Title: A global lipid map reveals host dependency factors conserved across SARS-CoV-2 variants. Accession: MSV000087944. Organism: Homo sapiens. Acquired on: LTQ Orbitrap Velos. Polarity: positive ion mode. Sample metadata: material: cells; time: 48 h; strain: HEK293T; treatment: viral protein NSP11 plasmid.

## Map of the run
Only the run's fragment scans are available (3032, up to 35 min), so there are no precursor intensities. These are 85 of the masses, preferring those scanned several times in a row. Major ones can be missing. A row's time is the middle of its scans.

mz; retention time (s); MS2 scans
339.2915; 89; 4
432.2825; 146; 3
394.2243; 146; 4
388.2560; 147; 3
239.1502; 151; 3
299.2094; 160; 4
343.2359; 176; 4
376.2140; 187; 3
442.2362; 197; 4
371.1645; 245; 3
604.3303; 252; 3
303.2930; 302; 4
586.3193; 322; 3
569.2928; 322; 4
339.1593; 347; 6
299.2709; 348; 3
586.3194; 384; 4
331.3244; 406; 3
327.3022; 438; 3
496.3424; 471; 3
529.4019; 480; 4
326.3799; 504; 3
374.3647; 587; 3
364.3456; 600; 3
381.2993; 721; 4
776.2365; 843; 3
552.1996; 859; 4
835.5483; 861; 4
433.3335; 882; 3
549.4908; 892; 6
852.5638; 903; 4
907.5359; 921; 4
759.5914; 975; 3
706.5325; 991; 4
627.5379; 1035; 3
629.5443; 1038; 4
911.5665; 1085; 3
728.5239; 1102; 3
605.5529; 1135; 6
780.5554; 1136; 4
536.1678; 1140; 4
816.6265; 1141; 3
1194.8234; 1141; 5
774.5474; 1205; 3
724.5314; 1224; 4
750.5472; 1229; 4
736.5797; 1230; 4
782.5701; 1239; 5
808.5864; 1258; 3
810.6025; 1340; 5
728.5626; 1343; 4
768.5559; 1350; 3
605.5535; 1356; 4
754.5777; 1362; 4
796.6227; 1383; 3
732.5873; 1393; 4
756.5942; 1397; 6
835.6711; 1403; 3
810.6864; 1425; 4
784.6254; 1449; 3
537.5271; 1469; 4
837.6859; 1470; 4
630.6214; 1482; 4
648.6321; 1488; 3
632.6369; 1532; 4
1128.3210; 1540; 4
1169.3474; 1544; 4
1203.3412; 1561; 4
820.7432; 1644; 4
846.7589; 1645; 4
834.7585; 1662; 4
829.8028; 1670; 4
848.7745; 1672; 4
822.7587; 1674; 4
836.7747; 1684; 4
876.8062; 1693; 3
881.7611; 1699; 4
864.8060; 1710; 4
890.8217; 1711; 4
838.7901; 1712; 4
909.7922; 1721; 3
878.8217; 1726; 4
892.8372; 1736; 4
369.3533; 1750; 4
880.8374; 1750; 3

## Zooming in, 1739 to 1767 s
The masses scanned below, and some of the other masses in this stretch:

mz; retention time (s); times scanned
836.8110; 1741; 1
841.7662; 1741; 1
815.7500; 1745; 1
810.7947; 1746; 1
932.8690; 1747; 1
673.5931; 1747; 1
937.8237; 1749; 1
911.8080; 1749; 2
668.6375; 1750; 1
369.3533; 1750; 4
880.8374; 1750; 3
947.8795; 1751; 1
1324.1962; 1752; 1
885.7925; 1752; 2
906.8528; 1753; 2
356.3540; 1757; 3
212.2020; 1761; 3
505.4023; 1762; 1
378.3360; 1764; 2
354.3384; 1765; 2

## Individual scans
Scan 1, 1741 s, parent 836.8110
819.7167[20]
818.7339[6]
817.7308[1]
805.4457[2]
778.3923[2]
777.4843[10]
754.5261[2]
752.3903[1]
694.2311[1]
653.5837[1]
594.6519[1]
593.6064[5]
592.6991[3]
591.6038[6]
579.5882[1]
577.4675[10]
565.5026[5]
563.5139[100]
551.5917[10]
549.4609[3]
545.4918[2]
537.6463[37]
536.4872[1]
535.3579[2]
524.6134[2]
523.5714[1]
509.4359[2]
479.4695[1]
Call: Ion formula probably C53H106NO5+. A better scan would help confirm this. Some main peaks are unassigned, so the spectrum may be mixed.

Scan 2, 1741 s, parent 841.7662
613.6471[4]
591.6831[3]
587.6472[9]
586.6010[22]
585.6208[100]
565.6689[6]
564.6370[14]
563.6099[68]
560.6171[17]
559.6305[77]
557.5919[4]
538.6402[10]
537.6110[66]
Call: Ion formula probably C53H102NaO5+. This ion alone may not settle the call.

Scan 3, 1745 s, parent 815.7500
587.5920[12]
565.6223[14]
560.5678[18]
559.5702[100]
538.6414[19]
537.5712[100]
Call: Ion formula probably C51H100NaO5+. This ion alone may not settle the call.

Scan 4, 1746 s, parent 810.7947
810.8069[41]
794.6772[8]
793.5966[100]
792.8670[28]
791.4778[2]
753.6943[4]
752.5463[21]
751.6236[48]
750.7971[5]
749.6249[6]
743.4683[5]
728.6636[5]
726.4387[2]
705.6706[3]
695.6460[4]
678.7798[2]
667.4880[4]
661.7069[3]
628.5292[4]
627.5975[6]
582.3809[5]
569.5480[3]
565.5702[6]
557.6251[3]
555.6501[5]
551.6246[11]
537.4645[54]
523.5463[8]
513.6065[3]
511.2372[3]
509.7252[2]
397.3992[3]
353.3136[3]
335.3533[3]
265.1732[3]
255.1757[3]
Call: Ion formula probably C51H104NO5+. A better scan would help confirm this. Some main peaks are unassigned, so the spectrum may be mixed.

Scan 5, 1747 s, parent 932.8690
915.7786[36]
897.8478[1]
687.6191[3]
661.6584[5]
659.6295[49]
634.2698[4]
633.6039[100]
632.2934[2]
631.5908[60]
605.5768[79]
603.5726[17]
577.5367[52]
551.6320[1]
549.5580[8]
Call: Ion formula probably C59H114NO6+.

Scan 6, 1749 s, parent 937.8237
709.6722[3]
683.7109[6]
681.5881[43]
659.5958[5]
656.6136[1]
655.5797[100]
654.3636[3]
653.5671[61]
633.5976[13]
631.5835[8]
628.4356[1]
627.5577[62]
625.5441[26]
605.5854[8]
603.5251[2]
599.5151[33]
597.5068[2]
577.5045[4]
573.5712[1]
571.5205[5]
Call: The ion is C59H110NaO6+. A better scan would help confirm this.

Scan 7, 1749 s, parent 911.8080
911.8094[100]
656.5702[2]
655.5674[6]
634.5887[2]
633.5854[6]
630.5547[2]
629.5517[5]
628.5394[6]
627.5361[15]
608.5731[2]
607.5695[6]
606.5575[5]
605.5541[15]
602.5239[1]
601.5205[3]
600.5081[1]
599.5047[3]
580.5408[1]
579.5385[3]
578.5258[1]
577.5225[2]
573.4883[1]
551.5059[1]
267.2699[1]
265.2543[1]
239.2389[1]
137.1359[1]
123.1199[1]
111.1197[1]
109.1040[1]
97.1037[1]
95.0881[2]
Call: Peaks explained: 627.5361 C39H72NaO4+, 605.5541 C39H73O4+. Ion C57H108NaO6+, likely [M+Na]+ of C57H108O6; structure open. (p = 0.87) Class: Glycerolipids.

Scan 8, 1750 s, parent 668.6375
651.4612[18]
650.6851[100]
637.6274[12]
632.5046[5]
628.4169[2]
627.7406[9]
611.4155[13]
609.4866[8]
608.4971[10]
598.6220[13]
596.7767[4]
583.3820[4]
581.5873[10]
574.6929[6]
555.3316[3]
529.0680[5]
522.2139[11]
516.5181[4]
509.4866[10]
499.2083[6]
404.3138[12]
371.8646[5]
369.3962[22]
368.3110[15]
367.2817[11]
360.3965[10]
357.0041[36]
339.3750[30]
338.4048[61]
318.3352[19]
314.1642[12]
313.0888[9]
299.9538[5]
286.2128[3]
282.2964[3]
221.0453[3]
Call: Ion formula probably C45H82NO2+. A better scan would help confirm this.

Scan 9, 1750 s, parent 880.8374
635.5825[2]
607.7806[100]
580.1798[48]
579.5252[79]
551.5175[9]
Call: Ion formula probably C55H110NO6+.

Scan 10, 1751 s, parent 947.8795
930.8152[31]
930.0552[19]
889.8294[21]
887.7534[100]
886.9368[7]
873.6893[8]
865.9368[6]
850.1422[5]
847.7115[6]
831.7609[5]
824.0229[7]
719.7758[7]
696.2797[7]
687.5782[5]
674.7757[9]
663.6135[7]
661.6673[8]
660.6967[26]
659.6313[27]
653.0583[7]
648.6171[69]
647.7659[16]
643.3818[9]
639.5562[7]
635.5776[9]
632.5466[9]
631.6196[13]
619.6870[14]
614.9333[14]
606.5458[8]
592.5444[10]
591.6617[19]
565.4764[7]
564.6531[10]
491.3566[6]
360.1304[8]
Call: Ion formula probably C59H115N2O6+. This ion alone may not settle the call.

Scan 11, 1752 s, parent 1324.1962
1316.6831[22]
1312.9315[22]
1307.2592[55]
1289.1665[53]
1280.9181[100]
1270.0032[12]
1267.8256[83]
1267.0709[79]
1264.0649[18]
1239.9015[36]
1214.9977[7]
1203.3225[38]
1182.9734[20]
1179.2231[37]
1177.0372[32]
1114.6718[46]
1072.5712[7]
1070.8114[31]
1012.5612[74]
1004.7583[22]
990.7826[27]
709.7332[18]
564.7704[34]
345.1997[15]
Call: Ion formula probably C90H156NaO4+. This ion alone may not settle the call. Some main peaks are unassigned, so the spectrum may be mixed.

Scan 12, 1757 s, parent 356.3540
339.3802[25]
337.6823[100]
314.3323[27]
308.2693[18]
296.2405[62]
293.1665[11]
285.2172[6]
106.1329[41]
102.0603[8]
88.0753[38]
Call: Ion C22H46NO2+, likely [M+H]+ of C22H45NO2; structure open. Some main peaks are unassigned, so the spectrum may be mixed.

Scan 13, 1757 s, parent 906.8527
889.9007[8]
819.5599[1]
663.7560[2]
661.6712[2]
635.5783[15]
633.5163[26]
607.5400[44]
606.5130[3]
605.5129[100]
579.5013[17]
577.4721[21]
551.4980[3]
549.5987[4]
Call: Comes out with scan 7, and together they fit one molecule, C57H108O6, as [M+Na]+ there and [M+NH4]+ here. That would make the ion C57H112NO6+.

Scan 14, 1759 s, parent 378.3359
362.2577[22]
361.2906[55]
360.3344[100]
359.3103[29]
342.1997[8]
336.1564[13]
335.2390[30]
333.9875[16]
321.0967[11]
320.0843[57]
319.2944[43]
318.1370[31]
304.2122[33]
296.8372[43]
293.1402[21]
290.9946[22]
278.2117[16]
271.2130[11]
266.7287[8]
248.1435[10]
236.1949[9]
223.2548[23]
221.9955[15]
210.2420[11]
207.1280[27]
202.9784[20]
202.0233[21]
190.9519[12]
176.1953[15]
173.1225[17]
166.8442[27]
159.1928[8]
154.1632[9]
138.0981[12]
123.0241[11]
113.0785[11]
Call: The ion is C22H45NNaO2+. This ion alone may not settle the call. Some main peaks are unassigned, so the spectrum may be mixed.

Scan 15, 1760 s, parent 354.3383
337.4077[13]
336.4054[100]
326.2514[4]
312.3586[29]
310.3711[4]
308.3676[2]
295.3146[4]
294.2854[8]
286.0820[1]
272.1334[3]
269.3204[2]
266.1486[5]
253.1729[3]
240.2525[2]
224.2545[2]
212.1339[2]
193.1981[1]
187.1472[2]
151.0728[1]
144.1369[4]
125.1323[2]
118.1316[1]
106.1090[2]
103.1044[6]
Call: Ion formula probably C22H44NO2+. Some main peaks are unassigned, so the spectrum may be mixed.

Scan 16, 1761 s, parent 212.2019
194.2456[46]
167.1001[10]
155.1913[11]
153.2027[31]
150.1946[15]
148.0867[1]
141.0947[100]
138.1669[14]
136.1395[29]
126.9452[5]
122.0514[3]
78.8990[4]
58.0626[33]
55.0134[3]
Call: Ion formula probably C13H26NO+. A better scan would help confirm this. Some main peaks are unassigned, so the spectrum may be mixed.

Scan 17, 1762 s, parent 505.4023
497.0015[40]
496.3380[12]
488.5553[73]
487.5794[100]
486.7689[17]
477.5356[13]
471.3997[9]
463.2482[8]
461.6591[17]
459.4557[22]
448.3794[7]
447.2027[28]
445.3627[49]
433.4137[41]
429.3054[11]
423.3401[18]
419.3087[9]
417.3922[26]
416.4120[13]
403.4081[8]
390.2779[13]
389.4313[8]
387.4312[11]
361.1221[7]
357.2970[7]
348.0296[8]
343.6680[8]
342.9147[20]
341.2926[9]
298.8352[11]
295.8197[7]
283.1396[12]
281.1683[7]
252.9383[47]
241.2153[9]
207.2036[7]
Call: Ion formula probably C30H53N2O4+. A better scan would help confirm this. Some main peaks are unassigned, so the spectrum may be mixed.

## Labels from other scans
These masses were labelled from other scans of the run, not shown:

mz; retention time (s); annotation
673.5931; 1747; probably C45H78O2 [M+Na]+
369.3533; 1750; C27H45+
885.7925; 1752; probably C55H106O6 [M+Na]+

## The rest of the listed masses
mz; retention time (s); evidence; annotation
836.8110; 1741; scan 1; tentatively C53H106NO5+ (the spectrum may be mixed)
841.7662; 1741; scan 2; tentatively C53H102NaO5+
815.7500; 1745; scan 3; tentatively C51H100NaO5+
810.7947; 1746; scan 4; tentatively C51H104NO5+ (the spectrum may be mixed)
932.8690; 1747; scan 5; tentatively C59H114NO6+
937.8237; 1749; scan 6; probably C59H110NaO6+
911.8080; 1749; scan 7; probably C57H108O6 [M+Na]+
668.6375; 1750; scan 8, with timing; probably [M+NH4]+ of the molecule that gives 673.5931 (C45H78O2)
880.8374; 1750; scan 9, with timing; probably [M+NH4]+ of the molecule that gives 885.7925 (C55H106O6)
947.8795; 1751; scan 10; tentatively C59H115N2O6+
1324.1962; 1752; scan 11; tentatively C90H156NaO4+ (the spectrum may be mixed)
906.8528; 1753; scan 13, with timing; probably [M+NH4]+ of the molecule that gives 911.8080 (C57H108O6)
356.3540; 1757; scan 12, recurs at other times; probably C22H45NO2 [M+H]+ (the spectrum may be mixed) (perhaps background, or a peak's tail)
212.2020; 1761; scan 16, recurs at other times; tentatively C13H26NO+ (the spectrum may be mixed) (perhaps background, or a peak's tail)
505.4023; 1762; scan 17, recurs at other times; tentatively C30H53N2O4+ (the spectrum may be mixed) (perhaps background, or a peak's tail)
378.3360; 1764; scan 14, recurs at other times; probably C22H45NNaO2+ (the spectrum may be mixed) (perhaps background, or a peak's tail)
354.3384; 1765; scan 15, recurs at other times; tentatively C22H44NO2+ (the spectrum may be mixed) (perhaps background, or a peak's tail)

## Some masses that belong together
- At 1747 s, 2 masses probably come from one molecule, C45H78O2: 673.5931 [M+Na]+ and 668.6375 [M+NH4]+.
- At 1749 s, 2 masses probably come from one molecule, C57H108O6: 911.8080 [M+Na]+ and 906.8528 [M+NH4]+.
- At 1752 s, 2 masses probably come from one molecule, C55H106O6: 885.7925 [M+Na]+ and 880.8374 [M+NH4]+.